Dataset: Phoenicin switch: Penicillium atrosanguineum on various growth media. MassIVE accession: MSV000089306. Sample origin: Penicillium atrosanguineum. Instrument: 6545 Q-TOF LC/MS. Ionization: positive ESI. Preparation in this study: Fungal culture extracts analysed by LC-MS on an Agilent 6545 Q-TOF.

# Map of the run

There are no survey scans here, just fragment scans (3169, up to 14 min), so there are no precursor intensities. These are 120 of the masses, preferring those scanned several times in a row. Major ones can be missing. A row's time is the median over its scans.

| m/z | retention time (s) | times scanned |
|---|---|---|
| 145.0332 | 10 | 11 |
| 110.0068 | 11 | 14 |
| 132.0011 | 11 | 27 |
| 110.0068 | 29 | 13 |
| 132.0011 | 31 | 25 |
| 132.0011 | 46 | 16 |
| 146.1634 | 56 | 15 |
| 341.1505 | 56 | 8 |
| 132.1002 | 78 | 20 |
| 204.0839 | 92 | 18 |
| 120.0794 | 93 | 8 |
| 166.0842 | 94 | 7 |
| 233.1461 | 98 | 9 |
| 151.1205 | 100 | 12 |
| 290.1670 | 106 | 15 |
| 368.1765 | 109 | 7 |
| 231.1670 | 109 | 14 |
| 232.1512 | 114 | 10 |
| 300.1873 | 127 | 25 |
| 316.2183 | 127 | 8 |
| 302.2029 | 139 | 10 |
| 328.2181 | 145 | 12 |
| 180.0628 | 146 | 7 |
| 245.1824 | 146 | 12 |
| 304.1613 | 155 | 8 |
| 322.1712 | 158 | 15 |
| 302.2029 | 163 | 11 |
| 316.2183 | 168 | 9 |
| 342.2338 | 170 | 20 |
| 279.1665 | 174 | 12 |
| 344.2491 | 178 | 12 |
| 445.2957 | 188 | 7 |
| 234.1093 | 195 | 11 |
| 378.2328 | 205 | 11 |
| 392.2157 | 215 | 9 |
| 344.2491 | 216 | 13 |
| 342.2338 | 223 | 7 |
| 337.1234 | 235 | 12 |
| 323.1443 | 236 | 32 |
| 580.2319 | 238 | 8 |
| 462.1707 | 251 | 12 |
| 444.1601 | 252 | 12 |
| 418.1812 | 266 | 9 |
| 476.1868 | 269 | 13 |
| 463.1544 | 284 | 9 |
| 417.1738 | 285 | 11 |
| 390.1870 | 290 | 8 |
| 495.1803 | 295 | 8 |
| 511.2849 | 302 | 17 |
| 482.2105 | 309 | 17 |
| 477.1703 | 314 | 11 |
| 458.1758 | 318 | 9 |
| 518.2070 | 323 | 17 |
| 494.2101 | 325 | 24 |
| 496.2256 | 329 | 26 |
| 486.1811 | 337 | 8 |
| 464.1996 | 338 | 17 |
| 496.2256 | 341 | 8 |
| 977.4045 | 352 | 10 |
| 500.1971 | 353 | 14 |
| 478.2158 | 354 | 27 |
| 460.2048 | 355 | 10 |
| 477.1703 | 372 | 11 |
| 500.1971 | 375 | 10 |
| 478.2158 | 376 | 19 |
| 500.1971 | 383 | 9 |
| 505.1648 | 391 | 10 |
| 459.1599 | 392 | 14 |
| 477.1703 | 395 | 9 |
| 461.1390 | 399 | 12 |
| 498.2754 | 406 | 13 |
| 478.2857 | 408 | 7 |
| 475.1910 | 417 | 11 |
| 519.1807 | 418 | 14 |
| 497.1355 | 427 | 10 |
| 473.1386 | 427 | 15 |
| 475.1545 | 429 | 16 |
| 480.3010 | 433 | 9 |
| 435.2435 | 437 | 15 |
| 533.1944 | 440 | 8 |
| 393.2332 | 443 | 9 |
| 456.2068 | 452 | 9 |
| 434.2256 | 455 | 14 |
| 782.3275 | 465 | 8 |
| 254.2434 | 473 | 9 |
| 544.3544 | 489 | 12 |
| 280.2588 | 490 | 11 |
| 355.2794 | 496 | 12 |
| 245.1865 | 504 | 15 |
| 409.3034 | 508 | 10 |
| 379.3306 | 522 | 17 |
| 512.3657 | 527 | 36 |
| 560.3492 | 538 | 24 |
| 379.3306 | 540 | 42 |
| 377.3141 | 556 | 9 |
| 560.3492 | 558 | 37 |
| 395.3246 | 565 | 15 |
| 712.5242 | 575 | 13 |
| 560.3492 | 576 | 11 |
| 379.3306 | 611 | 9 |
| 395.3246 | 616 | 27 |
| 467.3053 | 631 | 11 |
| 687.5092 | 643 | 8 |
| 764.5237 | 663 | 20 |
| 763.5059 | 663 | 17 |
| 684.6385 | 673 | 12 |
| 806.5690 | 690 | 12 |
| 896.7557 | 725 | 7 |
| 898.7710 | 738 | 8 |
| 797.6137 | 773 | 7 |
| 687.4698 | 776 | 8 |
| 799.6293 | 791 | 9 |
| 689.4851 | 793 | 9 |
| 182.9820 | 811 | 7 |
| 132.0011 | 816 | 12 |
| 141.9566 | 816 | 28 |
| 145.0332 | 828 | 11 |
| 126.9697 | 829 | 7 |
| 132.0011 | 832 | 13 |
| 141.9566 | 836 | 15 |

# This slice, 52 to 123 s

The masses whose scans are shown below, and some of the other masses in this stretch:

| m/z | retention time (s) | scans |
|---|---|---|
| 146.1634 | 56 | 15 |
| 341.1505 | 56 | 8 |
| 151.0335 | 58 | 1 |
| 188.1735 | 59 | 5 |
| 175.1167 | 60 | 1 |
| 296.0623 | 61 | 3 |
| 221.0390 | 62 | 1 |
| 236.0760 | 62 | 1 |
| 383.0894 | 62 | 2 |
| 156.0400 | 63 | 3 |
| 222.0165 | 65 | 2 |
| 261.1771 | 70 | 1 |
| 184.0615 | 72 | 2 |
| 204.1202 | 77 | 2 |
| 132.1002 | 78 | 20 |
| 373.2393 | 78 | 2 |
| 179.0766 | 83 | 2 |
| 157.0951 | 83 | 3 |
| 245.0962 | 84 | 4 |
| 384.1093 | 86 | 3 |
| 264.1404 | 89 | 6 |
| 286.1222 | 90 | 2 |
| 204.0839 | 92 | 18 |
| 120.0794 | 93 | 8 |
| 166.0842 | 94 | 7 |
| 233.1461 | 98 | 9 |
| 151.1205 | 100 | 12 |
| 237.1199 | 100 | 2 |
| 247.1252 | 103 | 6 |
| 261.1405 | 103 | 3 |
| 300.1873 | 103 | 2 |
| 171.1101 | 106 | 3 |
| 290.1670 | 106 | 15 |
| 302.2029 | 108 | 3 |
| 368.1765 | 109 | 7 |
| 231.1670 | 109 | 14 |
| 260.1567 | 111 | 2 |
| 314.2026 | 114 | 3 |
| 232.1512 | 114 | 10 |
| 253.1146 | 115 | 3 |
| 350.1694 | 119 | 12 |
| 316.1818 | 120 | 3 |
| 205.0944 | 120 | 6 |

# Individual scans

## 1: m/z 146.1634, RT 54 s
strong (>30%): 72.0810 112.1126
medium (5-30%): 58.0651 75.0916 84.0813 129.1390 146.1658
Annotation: spermidine, NCCCCNCCCN; C7H19N3, [M+H]+. No standard was run. Class: Organonitrogen compounds.
Possible structures for C7H19N3 [M+H]+ (probability): spermidine, NCCCCNCCCN: 0.95; something else: 0.05

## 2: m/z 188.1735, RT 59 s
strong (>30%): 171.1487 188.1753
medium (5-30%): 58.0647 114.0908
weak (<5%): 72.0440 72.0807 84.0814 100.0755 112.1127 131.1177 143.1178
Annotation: Likely formula C9H21N3O ([M+H]+, ion C9H22N3O+).

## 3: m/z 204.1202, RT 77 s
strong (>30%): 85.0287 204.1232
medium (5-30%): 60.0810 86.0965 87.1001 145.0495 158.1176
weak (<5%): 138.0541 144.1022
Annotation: The ion is C9H18NO4+.

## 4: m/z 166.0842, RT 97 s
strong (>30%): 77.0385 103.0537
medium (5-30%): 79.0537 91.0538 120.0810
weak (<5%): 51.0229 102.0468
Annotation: The ion is C9H12NO2+.

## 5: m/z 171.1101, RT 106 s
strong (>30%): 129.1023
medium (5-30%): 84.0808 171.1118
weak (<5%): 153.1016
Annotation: The ion is C8H15N2O2+.
Possible structures for C8H16N2O3 [M+H-H2O]+ (probability): N-alpha-acetyllysine, CC(=O)NC(CCCCN)C(=O)O: 0.25; something else: 0.75

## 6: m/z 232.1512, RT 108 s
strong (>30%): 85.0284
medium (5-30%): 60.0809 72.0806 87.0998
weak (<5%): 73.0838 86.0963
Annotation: The ion is C11H22NO4+.

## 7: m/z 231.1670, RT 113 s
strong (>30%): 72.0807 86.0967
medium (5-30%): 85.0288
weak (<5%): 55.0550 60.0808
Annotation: Likely formula C11H22N2O3 ([M+H]+, ion C11H23N2O3+).

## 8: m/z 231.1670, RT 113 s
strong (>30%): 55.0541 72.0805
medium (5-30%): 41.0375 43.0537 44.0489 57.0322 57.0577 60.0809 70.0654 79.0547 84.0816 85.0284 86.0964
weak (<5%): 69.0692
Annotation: Fragments with one fitting formula: 60.0809 C3H10N+. No confident formula. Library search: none.

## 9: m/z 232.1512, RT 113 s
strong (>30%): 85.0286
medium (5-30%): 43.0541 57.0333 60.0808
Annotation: Fragments with one fitting formula: 60.0808 C3H10N+. No confident formula. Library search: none.

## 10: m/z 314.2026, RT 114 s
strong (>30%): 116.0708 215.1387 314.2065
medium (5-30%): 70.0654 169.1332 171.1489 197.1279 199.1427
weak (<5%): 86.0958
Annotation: Fragments with one fitting formula: 70.0654 C4H8N+. No confident formula. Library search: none.

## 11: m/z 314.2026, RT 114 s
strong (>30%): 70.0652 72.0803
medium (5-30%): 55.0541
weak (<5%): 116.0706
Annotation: Fragments with one fitting formula: 72.0803 C4H10N+, 70.0652 C4H8N+, 55.0541 C4H7+. No confident formula. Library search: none.

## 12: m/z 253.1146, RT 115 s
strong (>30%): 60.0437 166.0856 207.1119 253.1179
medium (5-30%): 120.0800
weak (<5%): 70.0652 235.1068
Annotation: Fragments with one fitting formula: 60.0437 C2H6NO+. No confident formula. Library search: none.

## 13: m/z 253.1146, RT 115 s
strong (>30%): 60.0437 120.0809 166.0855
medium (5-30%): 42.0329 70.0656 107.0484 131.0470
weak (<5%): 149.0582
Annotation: Fragments with one fitting formula: 70.0656 C4H8N+, 60.0437 C2H6NO+, 42.0329 C2H4N+. No confident formula. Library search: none.

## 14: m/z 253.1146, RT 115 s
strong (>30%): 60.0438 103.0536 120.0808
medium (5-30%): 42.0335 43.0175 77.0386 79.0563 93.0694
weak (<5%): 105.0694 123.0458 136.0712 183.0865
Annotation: Fragments with one fitting formula: 93.0694 C7H9+, 60.0438 C2H6NO+, 43.0175 C2H3O+, 42.0335 C2H4N+. No confident formula. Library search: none.

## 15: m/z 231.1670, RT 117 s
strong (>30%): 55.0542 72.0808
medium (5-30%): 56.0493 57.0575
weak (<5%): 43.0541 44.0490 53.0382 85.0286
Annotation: No confident formula. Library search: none.

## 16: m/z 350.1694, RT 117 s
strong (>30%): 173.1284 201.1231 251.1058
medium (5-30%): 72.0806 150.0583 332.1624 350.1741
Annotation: Fragments with one fitting formula: 72.0806 C4H10N+. Formula candidates: C17H24N3O5+, score 0.73. Top candidate: [M+H]+ of C17H23N3O5. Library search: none.

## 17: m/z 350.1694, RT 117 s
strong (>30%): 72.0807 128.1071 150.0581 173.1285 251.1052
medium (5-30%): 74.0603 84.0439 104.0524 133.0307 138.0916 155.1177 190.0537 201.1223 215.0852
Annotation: Fragments with one fitting formula: 138.0916 C8H12NO+, 84.0439 C4H6NO+, 74.0603 C3H8NO+, 72.0807 C4H10N+. No confident formula. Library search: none.

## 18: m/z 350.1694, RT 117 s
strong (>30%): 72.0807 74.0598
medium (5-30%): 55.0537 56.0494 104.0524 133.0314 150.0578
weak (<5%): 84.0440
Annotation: Tentative composition C17H24N3O5+. The call may need more than this one scan.
Possible structures for C17H23N3O5 [M+H]+ (probability): Tyr-Pro-Ala, CC(NC(=O)C1CCCN1C(=O)C(N)Cc1ccc(O)cc1)C(=O)O: 0.34; something else: 0.66

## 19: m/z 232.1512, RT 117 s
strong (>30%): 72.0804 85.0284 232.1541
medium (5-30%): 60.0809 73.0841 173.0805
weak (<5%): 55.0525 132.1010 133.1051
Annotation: The ion is C11H22NO4+.

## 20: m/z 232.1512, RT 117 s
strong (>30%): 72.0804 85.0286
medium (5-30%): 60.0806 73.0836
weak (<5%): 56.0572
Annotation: The ion is C11H22NO4+.

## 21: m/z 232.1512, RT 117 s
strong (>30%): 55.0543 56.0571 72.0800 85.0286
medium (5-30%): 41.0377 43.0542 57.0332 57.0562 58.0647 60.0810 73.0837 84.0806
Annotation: Fragments with one fitting formula: 60.0810 C3H10N+. No confident formula. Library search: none.

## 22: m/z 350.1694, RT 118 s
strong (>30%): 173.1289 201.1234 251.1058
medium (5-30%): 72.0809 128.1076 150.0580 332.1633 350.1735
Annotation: Fragments with one fitting formula: 128.1076 C7H14NO+, 72.0809 C4H10N+. Formula candidates: C17H24N3O5+, score 0.37. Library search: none.

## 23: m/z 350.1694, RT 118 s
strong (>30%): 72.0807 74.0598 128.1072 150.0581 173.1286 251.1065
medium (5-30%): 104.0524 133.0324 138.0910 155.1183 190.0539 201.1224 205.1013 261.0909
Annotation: Fragments with one fitting formula: 155.1183 C8H15N2O+, 128.1072 C7H14NO+, 74.0598 C3H8NO+, 72.0807 C4H10N+. Formula candidates: C17H24N3O5+, score 0.56. Top candidate: [M+H]+ of C17H23N3O5. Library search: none.

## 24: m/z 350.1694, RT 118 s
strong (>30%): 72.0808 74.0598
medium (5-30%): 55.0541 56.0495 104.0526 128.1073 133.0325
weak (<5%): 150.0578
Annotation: Fragments with one fitting formula: 128.1073 C7H14NO+, 74.0598 C3H8NO+, 72.0808 C4H10N+, 56.0495 C3H6N+, 55.0541 C4H7+. No confident formula. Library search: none.

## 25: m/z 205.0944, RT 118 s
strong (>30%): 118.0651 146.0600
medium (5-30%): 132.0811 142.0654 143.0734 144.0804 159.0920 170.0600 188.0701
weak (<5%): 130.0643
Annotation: No confident formula. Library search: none.

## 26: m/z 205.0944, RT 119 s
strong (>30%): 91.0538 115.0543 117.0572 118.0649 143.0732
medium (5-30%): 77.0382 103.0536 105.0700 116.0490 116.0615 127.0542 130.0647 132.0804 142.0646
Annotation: Fragments with one fitting formula: 105.0700 C8H9+, 91.0538 C7H7+, 77.0382 C6H5+. No confident formula. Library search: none.

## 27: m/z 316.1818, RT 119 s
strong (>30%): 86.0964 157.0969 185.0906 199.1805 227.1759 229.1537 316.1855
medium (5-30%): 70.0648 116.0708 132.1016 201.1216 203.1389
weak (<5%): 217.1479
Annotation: Fragments with one fitting formula: 116.0708 C5H10NO2+, 86.0964 C5H12N+, 70.0648 C4H8N+. No confident formula. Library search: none.

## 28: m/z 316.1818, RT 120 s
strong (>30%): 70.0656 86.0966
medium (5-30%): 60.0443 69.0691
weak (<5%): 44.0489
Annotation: Fragments with one fitting formula: 86.0966 C5H12N+, 70.0656 C4H8N+, 69.0691 C5H9+, 60.0443 C2H6NO+. Formula candidates: C18H23FN3O+, score 0.73. Top candidate: [M+H]+ of C18H22FN3O. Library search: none.

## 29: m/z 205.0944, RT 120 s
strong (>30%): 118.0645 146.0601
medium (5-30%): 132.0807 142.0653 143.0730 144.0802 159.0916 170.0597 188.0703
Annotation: Formula candidates: C9H14N2NaO2+, score 0.09. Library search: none.

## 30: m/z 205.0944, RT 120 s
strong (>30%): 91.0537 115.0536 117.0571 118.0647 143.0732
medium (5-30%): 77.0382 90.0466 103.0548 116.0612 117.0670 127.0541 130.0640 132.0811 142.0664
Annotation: Fragments with one fitting formula: 91.0537 C7H7+, 77.0382 C6H5+. No confident formula. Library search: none.

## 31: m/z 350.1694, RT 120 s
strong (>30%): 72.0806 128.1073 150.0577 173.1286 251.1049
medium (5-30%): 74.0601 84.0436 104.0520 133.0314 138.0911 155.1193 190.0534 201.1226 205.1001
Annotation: Tentative composition C17H24N3O5+. The call may need more than this one scan.
Possible structures for C17H23N3O5 [M+H]+ (probability): Tyr-Pro-Ala, CC(NC(=O)C1CCCN1C(=O)C(N)Cc1ccc(O)cc1)C(=O)O: 0.34; something else: 0.66

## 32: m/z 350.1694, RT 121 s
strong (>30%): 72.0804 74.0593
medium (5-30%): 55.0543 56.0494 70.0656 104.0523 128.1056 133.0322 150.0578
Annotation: Tentative composition C17H24N3O5+. The call may need more than this one scan.
Possible structures for C17H23N3O5 [M+H]+ (probability): Tyr-Pro-Ala, CC(NC(=O)C1CCCN1C(=O)C(N)Cc1ccc(O)cc1)C(=O)O: 0.34; something else: 0.66

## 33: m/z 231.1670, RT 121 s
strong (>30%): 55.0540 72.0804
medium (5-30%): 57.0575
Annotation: No confident formula. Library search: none.

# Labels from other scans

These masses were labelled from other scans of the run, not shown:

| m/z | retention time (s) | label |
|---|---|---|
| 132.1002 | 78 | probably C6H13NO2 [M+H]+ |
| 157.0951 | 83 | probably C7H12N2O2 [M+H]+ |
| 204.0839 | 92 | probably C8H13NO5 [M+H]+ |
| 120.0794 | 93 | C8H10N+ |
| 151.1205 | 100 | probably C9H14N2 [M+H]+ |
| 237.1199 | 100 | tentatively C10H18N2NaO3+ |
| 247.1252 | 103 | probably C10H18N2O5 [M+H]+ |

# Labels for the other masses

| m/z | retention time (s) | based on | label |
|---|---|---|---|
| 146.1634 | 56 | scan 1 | spermidine, C7H19N3 [M+H]+ |
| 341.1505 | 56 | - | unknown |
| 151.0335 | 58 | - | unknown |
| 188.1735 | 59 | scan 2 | probably C9H21N3O [M+H]+ |
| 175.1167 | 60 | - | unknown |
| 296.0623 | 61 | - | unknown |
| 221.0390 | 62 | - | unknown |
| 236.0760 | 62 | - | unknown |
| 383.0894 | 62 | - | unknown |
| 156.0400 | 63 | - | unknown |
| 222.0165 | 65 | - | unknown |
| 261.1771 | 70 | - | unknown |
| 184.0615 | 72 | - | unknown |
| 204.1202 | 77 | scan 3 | C9H18NO4+ |
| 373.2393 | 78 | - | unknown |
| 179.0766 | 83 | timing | probably [M+Na]+ of the molecule that gives 157.0951 (C7H12N2O2) |
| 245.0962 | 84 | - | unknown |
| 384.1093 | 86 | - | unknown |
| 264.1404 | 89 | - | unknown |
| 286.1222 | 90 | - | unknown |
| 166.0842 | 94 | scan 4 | C9H12NO2+ |
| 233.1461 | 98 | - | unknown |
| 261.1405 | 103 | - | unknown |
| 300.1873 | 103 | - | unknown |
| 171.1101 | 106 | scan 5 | C8H15N2O2+ |
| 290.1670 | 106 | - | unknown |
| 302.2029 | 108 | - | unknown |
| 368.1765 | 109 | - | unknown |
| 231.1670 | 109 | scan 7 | probably C11H22N2O3 [M+H]+ |
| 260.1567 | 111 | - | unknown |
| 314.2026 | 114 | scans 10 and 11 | unknown |
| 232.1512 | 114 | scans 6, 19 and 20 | C11H22NO4+ |
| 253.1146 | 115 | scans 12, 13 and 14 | unknown |
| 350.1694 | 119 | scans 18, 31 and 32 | tentatively C17H24N3O5+ |
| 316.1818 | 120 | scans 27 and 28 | unknown |
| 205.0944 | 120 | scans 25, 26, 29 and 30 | unknown |

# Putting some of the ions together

- At 83 s, 2 masses probably come from one molecule, C7H12N2O2: 157.0951 [M+H]+ and 179.0766 [M+Na]+.